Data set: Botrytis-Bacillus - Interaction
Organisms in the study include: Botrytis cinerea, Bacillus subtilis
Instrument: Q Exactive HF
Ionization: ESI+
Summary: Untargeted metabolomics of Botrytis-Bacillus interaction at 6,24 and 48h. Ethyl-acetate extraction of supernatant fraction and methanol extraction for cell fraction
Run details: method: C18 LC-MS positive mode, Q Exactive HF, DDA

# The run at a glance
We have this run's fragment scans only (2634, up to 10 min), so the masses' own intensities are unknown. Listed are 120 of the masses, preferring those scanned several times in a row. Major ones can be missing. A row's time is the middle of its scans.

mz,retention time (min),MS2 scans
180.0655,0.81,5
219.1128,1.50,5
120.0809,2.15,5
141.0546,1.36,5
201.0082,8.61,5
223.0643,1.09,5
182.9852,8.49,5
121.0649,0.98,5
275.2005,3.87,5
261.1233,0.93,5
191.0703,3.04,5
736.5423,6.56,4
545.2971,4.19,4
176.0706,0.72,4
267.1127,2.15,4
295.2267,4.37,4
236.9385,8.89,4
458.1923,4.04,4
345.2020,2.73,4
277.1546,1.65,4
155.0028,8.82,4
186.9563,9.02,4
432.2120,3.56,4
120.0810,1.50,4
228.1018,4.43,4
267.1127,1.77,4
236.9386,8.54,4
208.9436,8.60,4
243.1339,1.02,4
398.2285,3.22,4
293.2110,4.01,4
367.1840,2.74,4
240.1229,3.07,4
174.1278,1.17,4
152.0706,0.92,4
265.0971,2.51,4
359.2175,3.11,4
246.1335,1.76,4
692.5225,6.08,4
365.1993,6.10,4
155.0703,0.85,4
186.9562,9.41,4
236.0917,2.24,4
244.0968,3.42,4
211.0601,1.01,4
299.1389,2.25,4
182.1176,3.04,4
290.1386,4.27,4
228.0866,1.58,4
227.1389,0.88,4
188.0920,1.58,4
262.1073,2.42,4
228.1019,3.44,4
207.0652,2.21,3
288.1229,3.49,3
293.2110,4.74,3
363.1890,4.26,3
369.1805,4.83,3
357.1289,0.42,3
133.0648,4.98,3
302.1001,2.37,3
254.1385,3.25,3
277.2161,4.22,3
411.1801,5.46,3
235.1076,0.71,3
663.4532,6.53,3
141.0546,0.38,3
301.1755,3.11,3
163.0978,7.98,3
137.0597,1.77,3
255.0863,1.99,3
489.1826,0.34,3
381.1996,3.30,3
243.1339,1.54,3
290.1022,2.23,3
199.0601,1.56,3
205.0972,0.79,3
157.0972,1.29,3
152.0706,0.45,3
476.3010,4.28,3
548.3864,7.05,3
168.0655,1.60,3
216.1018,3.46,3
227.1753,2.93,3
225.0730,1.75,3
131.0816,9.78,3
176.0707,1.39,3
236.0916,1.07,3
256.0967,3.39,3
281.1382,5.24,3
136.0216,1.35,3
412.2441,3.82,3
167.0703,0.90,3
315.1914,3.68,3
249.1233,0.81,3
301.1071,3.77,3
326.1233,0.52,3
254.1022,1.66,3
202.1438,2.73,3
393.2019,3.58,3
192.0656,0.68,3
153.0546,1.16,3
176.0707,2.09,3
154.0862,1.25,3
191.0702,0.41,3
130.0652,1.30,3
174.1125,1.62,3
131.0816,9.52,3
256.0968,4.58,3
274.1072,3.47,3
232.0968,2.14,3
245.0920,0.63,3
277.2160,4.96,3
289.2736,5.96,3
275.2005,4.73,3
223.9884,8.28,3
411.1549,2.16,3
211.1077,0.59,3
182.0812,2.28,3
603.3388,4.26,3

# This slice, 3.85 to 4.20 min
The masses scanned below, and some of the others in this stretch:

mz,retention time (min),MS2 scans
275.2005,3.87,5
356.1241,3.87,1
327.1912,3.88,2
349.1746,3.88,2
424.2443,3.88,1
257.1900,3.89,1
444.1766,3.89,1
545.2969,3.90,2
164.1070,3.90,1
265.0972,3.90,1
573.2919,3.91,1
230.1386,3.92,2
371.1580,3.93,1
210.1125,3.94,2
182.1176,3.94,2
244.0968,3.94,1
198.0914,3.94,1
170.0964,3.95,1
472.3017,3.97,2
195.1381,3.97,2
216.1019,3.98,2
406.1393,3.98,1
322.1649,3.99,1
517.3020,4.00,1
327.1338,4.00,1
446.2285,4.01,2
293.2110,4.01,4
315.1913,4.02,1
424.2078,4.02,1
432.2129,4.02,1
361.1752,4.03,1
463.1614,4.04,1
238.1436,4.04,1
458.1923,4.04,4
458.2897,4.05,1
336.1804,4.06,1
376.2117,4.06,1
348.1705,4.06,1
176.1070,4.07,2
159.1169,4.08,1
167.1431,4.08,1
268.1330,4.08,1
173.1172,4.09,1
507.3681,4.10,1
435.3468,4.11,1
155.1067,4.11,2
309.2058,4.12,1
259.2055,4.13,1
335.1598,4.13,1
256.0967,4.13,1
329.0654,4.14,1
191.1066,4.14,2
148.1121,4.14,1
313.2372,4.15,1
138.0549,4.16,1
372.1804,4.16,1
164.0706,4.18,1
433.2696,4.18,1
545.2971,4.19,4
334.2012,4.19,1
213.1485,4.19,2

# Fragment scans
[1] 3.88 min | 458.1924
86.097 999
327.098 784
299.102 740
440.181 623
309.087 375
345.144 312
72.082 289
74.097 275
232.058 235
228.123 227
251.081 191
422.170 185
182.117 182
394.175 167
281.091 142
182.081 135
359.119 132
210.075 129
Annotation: Small ions: 86.097 C5H12N+, 74.097 C4H12N+. Formula: undetermined. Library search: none.

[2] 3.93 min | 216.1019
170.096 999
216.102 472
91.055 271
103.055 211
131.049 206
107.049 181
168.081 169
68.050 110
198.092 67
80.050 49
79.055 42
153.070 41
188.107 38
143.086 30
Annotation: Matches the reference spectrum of 3-phenyl-2-pyrrolylpropanoic acid. Formula C13H13NO2, ion [M+H]+, structure O=C(O)C(Cc1ccccc1)n1cccc1.
Annotated peaks:
- 68.050 = C4H6N+ (piece *n1cccc1)
- 79.055 = C6H7+ (piece *c1ccccc1)
- 80.050 = C5H6N+ loss of C8H8O2
- 91.055 = C7H7+ benzyl/tropylium
- 103.055 = C8H7+ loss of C5H7NO2
- 107.049 = C7H7O+ loss of C6H7NO
- 131.049 = C9H7O+ loss of C4H7NO
- 143.086 = C11H11+ loss of C2H3NO2
- 153.070 = C12H9+ loss of CH5NO2
- 168.081 = C12H10N+ loss of CH4O2
- 170.096 = C12H12N+ loss of CH2O2
- 188.107 = C12H14NO+ loss of CO
- 216.102 = C13H14NO2+ precursor

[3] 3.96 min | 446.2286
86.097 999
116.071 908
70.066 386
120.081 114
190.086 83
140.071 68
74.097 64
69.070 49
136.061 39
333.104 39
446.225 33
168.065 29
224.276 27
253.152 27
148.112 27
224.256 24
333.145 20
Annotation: Likely formula C23H31N3O6 ([M+H]+, ion C23H32N3O6+). (p = 0.93).
Annotated peaks:
- 69.070 = C5H9+
- 70.066 = C4H8N+
- 74.097 = C4H12N+
- 86.097 = C5H12N+
- 116.071 = C5H10NO2+
- 120.081 = C8H10N+
- 140.071 = C7H10NO2+
- 190.086 = C11H12NO2+
- 446.225 = C23H32N3O6+ precursor

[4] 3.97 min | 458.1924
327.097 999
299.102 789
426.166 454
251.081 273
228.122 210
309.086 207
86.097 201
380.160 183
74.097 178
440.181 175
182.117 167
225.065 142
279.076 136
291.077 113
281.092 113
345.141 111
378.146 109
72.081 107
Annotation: Ion formula C23H28N3O7+; adduct and structure open. A better scan would help confirm this.

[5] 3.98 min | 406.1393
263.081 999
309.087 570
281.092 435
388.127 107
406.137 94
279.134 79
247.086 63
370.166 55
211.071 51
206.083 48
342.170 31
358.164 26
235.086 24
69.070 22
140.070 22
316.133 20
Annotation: Likely formula C22H19N3O5 ([M+H]+, ion C22H20N3O5+). (p = 0.94).
Possible structures for C22H19N3O5 [M+H]+ (probability):
- 21% O=C(O)C1CCCN1C(=O)c1cc2c([nH]c3ccccc32)c(-c2ccc(CO)o2)n1 (in silico)
- 79% something else
Annotated peaks:
- 211.071 = C9H11N2O4+ loss of C13H9NO
- 263.081 = C16H11N2O2+ loss of C6H9NO3
- 309.087 = C17H13N2O4+ loss of C5H7NO
- 406.137 = C22H20N3O5+ precursor

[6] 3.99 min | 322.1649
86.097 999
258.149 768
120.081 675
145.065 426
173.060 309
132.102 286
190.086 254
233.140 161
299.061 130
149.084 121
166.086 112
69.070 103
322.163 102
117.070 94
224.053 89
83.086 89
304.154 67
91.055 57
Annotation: Likely formula C17H23NO5 ([M+H]+, ion C17H24NO5+). (p = 0.99).
Possible structures for C17H23NO5 [M+H]+ (probability):
- 12% CCC(C)C(NC(=O)CC(Cc1ccccc1)C(=O)O)C(=O)O (in silico)
- 6% CCC(C)C(NC(=O)C(CC(=O)O)Cc1ccccc1)C(=O)O (in silico)
- 82% something else
Annotated peaks:
- 69.070 = C5H9+
- 83.086 = C6H11+
- 86.097 = C5H12N+
- 91.055 = C7H7+
- 117.070 = C9H9+
- 120.081 = C8H10N+
- 132.102 = C6H14NO2+ loss of C11H10O3
- 145.065 = C10H9O+ loss of C7H15NO4
- 149.084 = C9H11NO+•
- 166.086 = C9H12NO2+ loss of C8H12O3
- 173.060 = C11H9O2+ loss of C6H15NO3
- 190.086 = C11H12NO2+ loss of C6H12O3
- 258.149 = C16H20NO2+ loss of CH2O2 + H2O
- 322.163 = C17H24NO5+ precursor

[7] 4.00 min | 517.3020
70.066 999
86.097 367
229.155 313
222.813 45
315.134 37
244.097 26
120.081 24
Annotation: Small ions: 86.097 C5H12N+, 70.066 C4H8N+. Ranked ion formulas (unconfirmed): C27H41N4O6+ 0.08. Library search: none.

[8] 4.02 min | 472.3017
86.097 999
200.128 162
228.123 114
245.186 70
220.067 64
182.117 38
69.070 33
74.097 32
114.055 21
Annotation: Ion formula C23H42N3O7+; adduct and structure open. (p = 0.98).
Annotated peaks:
- 86.097 = C5H12N+
- 200.128 = C10H18NO3+
- 228.123 = C11H18NO4+

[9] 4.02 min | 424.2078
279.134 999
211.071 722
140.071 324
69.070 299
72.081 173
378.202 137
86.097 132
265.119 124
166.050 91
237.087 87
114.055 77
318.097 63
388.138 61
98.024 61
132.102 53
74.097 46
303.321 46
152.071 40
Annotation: Likely formula C20H29N3O7 ([M+H]+, ion C20H30N3O7+). (p = 0.91).
Annotated peaks:
- 69.070 = C5H9+
- 72.081 = C4H10N+
- 74.097 = C4H12N+
- 86.097 = C5H12N+
- 98.024 = C4H4NO2+
- 114.055 = C5H8NO2+
- 132.102 = C6H14NO2+
- 140.071 = C7H10NO2+
- 166.050 = C8H8NO3+
- 211.071 = C9H11N2O4+
- 237.087 = C11H13N2O4+ loss of C9H17NO3
- 265.119 = C13H17N2O4+ loss of C7H13NO3
- 279.134 = C14H19N2O4+ loss of C6H11NO3

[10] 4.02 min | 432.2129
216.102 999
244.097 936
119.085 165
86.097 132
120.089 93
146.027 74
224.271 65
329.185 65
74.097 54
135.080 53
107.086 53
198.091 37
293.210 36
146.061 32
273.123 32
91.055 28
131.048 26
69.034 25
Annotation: Tentative composition C22H30N3O6+. (p = 0.65).
Annotated peaks:
- 74.097 = C4H12N+
- 86.097 = C5H12N+
- 107.086 = C8H11+
- 119.085 = C9H11+
- 135.080 = C9H11O+
- 216.102 = C13H14NO2+
- 244.097 = C14H14NO3+ loss of C8H16N2O3

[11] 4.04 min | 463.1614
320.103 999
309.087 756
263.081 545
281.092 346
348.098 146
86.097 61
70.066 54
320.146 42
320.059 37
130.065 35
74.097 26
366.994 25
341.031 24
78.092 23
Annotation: Likely formula C24H22N4O6 ([M+H]+, ion C24H23N4O6+). (p = 0.92).
Possible structures for C24H22N4O6 [M+H]+ (probability):
- 20% O=C(NCC(=O)N1CCCC1C(=O)O)c1cc2c([nH]c3ccccc32)c(-c2ccc(CO)o2)n1 (in silico)
- 80% something else
Annotated peaks:
- 70.066 = C4H8N+
- 86.097 = C5H12N+
- 263.081 = C16H11N2O2+
- 281.092 = C16H13N2O3+ loss of C8H10N2O3
- 309.087 = C17H13N2O4+ loss of C7H10N2O2
- 320.103 = C18H14N3O3+ loss of C6H9NO3

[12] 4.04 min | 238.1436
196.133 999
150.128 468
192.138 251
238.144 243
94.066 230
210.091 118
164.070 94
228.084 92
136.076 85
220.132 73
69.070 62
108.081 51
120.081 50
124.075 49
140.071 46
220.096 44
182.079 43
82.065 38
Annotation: Likely formula C13H19NO3 ([M+H]+, ion C13H20NO3+). (p = 0.83).
Annotated peaks:
- 69.070 = C5H9+ loss of C8H11NO3
- 94.066 = C6H8N+ loss of C7H12O3
- 108.081 = C7H10N+ loss of C6H10O3
- 120.081 = C8H10N+ loss of C5H10O3
- 124.075 = C7H10NO+ loss of C6H10O2
- 136.076 = C8H10NO+ loss of C5H10O2
- 140.071 = C7H10NO2+ loss of C6H10O
- 150.128 = C10H16N+ loss of C3H4O3
- 164.070 = C9H10NO2+ loss of C4H10O
- 192.138 = C12H18NO+ loss of CH2O2
- 196.133 = C11H18NO2+ loss of C2H2O
- 238.144 = C13H20NO3+ precursor

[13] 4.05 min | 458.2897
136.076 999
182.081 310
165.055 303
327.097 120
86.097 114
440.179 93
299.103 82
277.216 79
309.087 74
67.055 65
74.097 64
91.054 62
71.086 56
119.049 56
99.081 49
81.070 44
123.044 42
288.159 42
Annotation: Likely formula C27H39NO5 ([M+H]+, ion C27H40NO5+). (p = 0.89).
Annotated peaks:
- 67.055 = C5H7+
- 71.086 = C5H11+
- 74.097 = C4H12N+
- 81.070 = C6H9+
- 86.097 = C5H12N+
- 91.054 = C7H7+
- 99.081 = C6H11O+
- 119.049 = C8H7O+
- 123.044 = C7H7O2+
- 136.076 = C8H10NO+
- 165.055 = C9H9O3+
- 182.081 = C9H12NO3+
- 277.216 = C18H29O2+ loss of C9H11NO3

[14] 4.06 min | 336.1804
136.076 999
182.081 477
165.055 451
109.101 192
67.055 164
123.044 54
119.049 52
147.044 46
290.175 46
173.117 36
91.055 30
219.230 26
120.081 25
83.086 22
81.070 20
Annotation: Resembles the [M+H]+ spectrum of FA 10:1 amide of tyrosine (m/z 334.2013); the precursor differs by +O -CH2. Likely C18H25NO5, observed as [M+H]+. Treat the relationship as a lead only.
Annotated peaks:
- 67.055 = C5H7+
- 81.070 = C6H9+
- 83.086 = C6H11+
- 91.055 = C7H7+
- 119.049 = C8H7O+
- 123.044 = C7H7O2+
- 136.076 = C8H10NO+
- 147.044 = C9H7O2+ loss of C9H19NO3
- 165.055 = C9H9O3+ loss of C9H17NO2
- 182.081 = C9H12NO3+ loss of C9H14O2
- 290.175 = C17H24NO3+ loss of CH2O2

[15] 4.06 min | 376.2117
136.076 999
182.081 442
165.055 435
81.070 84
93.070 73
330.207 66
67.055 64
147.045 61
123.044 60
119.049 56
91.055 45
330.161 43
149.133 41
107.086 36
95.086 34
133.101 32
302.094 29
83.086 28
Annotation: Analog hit: FA 10:1 amide of tyrosine | [M+H]+ | delta +42.0106 | +C2H2O. So [M+H]+ of C21H29NO5. Treat the relationship as a lead only.
Annotated peaks:
- 67.055 = C5H7+
- 81.070 = C6H9+
- 83.086 = C6H11+
- 91.055 = C7H7+
- 93.070 = C7H9+
- 95.086 = C7H11+
- 107.086 = C8H11+
- 119.049 = C8H7O+
- 123.044 = C7H7O2+
- 136.076 = C8H10NO+
- 147.045 = C9H7O2+
- 165.055 = C9H9O3+
- 182.081 = C9H12NO3+ loss of C12H18O2
- 330.207 = C20H28NO3+ loss of CH2O2

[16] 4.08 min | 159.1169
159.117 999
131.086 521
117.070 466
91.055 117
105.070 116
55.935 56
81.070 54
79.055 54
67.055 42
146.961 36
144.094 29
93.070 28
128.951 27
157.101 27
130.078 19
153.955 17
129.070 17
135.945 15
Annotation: Ion formula C12H15+; adduct and structure open. (p = 1.00).
Annotated peaks:
- 67.055 = C5H7+ loss of C7H8
- 79.055 = C6H7+ loss of C6H8
- 81.070 = C6H9+ loss of C6H6
- 91.055 = C7H7+ loss of C5H8
- 93.070 = C7H9+ loss of C5H6
- 105.070 = C8H9+ loss of C4H6
- 117.070 = C9H9+ loss of C3H6
- 131.086 = C10H11+ loss of C2H4
- 159.117 = C12H15+ precursor

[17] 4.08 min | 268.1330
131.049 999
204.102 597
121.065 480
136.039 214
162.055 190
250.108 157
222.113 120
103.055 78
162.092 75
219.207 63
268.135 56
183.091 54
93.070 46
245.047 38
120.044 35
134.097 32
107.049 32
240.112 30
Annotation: [M+H]+ of C17H17NO2, probably N-trans-cinnamoyltyramine, O=C(C=Cc1ccccc1)NCCc1ccc(O)cc1. (p = 0.79).
Possible structures for C17H17NO2 [M+H]+ (probability):
- 79% N-trans-cinnamoyltyramine, O=C(C=Cc1ccccc1)NCCc1ccc(O)cc1
- 21% something else
Annotated peaks:
- 93.070 = C7H9+ loss of C10H9NO2
- 103.055 = C8H7+ (piece *C=Cc1ccccc1)
- 121.065 = C8H9O+ (piece *CCc1ccc(O)cc1)
- 131.049 = C9H7O+ (piece *C(=O)C=Cc1ccccc1)
- 136.039 = C7H6NO2+ loss of C10H12
- 162.055 = C9H8NO2+ loss of C8H10
- 162.092 = C10H12NO+ (piece *CNC(=O)C=Cc1ccccc1)
- 204.102 = C12H14NO2+ loss of C5H4
- 268.135 = C17H18NO2+ precursor

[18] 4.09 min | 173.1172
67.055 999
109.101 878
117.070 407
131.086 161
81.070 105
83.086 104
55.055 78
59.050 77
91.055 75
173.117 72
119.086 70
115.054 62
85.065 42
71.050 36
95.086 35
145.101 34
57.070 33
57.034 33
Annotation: Ion formula C9H17O3+; adduct and structure open. (p = 1.00).
Annotated peaks:
- 55.055 = C4H7+ loss of C5H10O3
- 59.050 = C3H7O+ loss of C6H10O2
- 67.055 = C5H7+ loss of C4H10O3
- 81.070 = C6H9+ loss of C3H8O3
- 83.086 = C6H11+ loss of C3H6O3
- 85.065 = C5H9O+ loss of C4H8O2
- 91.055 = C7H7+
- 109.101 = C8H13+ loss of CH2O2 + H2O
- 119.086 = C9H11+ loss of 3 H2O
- 173.117 = C9H17O3+ precursor

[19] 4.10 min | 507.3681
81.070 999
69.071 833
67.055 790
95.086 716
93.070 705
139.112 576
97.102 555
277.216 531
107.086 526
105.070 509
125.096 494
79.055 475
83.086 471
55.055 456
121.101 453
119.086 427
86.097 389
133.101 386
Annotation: Small ions: 139.112 C9H15O+, 133.101 C10H13+, 125.096 C8H13O+, 121.101 C9H13+, 119.086 C9H11+, 107.086 C8H11+, 105.070 C8H9+, 97.102 C7H13+, 95.086 C7H11+, 93.070 C7H9+, 86.097 C5H12N+, 83.086 C6H11+, 81.070 C6H9+, 79.055 C6H7+, 69.071 C5H9+. Formula: undetermined. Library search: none.

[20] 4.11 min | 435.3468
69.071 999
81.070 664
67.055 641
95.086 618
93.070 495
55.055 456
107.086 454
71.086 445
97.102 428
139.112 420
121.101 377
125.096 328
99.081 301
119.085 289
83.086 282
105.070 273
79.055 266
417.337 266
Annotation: The ion is best explained as C27H47O4+.
Annotated peaks:
- 55.055 = C4H7+
- 67.055 = C5H7+
- 69.071 = C5H9+
- 71.086 = C5H11+
- 79.055 = C6H7+
- 81.070 = C6H9+
- 83.086 = C6H11+
- 93.070 = C7H9+
- 95.086 = C7H11+
- 97.102 = C7H13+
- 99.081 = C6H11O+
- 105.070 = C8H9+
- 107.086 = C8H11+
- 119.085 = C9H11+
- 121.101 = C9H13+
- 125.096 = C8H13O+
- 139.112 = C9H15O+
- 417.337 = C27H45O3+ loss of H2O

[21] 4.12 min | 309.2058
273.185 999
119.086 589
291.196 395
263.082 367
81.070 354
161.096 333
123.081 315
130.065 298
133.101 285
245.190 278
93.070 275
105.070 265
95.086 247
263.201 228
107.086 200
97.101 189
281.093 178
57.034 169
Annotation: Ion formula C18H29O4+; adduct and structure open. (p = 1.00).
Annotated peaks:
- 57.034 = C3H5O+
- 81.070 = C6H9+
- 93.070 = C7H9+
- 95.086 = C7H11+
- 97.101 = C7H13+
- 105.070 = C8H9+
- 107.086 = C8H11+
- 119.086 = C9H11+ loss of C9H18O4
- 123.081 = C8H11O+ loss of C10H18O3
- 133.101 = C10H13+ loss of C8H16O4
- 161.096 = C11H13O+ loss of C7H16O3
- 245.190 = C17H25O+ loss of CH2O2 + H2O
- 263.201 = C17H27O2+ loss of CH2O2
- 291.196 = C18H27O3+ loss of H2O

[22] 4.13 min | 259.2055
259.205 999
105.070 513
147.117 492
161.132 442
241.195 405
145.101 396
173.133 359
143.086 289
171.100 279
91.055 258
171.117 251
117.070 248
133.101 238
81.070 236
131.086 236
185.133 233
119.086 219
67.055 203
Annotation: Level 4: C18H27O+.
Annotated peaks:
- 67.055 = C5H7+ loss of C13H20O
- 81.070 = C6H9+ loss of C12H18O
- 91.055 = C7H7+ loss of C11H20O
- 105.070 = C8H9+ loss of C10H18O
- 117.070 = C9H9+ loss of C9H18O
- 119.086 = C9H11+ loss of C9H16O
- 131.086 = C10H11+ loss of C8H16O
- 133.101 = C10H13+ loss of C8H14O
- 143.086 = C11H11+ loss of C7H16O
- 145.101 = C11H13+ loss of C7H14O
- 147.117 = C11H15+ loss of C7H12O
- 161.132 = C12H17+ loss of C6H10O
- 171.117 = C13H15+ loss of C5H12O
- 173.133 = C13H17+ loss of C5H10O
- 185.133 = C14H17+ loss of C4H10O
- 241.195 = C18H25+ loss of H2O
- 259.205 = C18H27O+ precursor

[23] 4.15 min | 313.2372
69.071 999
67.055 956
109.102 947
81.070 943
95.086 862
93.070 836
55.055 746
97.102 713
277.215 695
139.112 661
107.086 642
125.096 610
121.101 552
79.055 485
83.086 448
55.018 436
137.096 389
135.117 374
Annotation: Ion formula C18H33O4+; adduct and structure open. (p = 1.00).
Annotated peaks:
- 55.018 = C3H3O+
- 55.055 = C4H7+
- 67.055 = C5H7+
- 69.071 = C5H9+
- 79.055 = C6H7+
- 81.070 = C6H9+
- 83.086 = C6H11+
- 93.070 = C7H9+
- 95.086 = C7H11+
- 97.102 = C7H13+
- 107.086 = C8H11+
- 109.102 = C8H13+
- 121.101 = C9H13+ loss of C9H20O4
- 125.096 = C8H13O+ loss of C10H20O3
- 135.117 = C10H15+ loss of C8H18O4
- 137.096 = C9H13O+ loss of C9H20O3
- 139.112 = C9H15O+ loss of C9H18O3

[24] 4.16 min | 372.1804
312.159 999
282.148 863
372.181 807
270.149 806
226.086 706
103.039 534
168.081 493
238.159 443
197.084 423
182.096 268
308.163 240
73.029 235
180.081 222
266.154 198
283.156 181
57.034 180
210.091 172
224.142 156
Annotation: Ion formula C21H26NO5+; adduct and structure open. (p = 0.95).
Annotated peaks:
- 57.034 = C3H5O+
- 73.029 = C3H5O2+
- 103.039 = C4H7O3+
- 168.081 = C12H10N+
- 180.081 = C13H10N+ loss of C8H16O5
- 182.096 = C13H12N+ loss of C8H14O5
- 197.084 = C13H11NO+•
- 226.086 = C14H12NO2+ loss of C7H14O3
- 238.159 = C17H20N+ loss of C4H6O5
- 266.154 = C18H20NO+ loss of C3H6O4
- 270.149 = C17H20NO2+ loss of C4H6O3
- 308.163 = C17H24O5+•
- 372.181 = C21H26NO5+ precursor

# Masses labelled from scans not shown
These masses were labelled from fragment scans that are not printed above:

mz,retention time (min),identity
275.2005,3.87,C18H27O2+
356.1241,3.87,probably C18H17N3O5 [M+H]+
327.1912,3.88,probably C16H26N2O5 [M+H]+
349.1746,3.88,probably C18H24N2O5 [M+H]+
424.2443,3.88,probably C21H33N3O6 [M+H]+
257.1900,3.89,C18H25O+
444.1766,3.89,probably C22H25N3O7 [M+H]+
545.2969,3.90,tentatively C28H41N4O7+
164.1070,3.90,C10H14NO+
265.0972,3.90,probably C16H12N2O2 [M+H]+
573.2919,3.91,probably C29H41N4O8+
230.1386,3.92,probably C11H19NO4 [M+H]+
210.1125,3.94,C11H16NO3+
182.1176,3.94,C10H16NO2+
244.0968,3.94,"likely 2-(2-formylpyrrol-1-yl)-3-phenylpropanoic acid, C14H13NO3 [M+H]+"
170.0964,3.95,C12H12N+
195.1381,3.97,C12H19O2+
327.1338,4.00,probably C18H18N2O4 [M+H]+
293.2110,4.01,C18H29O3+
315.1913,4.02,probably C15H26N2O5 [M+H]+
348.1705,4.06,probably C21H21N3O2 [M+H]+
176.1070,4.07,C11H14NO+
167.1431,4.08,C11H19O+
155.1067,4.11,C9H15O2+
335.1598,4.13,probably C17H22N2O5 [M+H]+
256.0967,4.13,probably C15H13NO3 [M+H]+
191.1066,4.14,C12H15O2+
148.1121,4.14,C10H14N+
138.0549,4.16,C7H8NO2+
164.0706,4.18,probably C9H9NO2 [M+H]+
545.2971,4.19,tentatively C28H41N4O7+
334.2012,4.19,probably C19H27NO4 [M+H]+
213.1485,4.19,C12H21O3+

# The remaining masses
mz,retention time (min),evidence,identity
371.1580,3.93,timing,probably [M+Na]+ of the molecule that gives 349.1746 (C18H24N2O5)
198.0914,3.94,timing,probably [M+H-H2O]+ of the molecule that gives 216.1019 (putatively 3-phenyl-2-pyrrolylpropanoic acid)
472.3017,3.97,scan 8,C23H42N3O7+
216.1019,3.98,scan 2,"putatively 3-phenyl-2-pyrrolylpropanoic acid, C13H13NO2 [M+H]+"
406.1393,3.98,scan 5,probably C22H19N3O5 [M+H]+
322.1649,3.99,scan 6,probably C17H23NO5 [M+H]+
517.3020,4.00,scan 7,unlabelled
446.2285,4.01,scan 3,probably C23H31N3O6 [M+H]+
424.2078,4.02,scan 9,probably C20H29N3O7 [M+H]+
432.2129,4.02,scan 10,tentatively C22H30N3O6+
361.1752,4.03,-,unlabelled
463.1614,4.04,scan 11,probably C24H22N4O6 [M+H]+
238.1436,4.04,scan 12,probably C13H19NO3 [M+H]+
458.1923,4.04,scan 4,probably C23H28N3O7+
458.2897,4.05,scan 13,probably C27H39NO5 [M+H]+
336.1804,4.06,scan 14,probably C18H25NO5 [M+H]+
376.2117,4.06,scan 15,probably C21H29NO5 [M+H]+
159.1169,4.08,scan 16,C12H15+
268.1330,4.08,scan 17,"likely N-trans-cinnamoyltyramine, C17H17NO2 [M+H]+"
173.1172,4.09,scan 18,C9H17O3+
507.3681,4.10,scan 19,unlabelled
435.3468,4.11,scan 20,C27H47O4+
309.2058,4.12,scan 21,C18H29O4+
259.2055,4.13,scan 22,C18H27O+
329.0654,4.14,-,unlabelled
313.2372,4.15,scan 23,C18H33O4+
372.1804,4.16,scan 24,C21H26NO5+
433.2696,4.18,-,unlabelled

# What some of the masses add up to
- At 3.88 min, 2 masses probably come from one molecule, C18H24N2O5: 349.1746 [M+H]+ and 371.1580 [M+Na]+.
- At 3.98 min, 2 masses probably come from one molecule, putatively 3-phenyl-2-pyrrolylpropanoic acid (C13H13NO2): 216.1019 [M+H]+ and 198.0914 [M+H-H2O]+.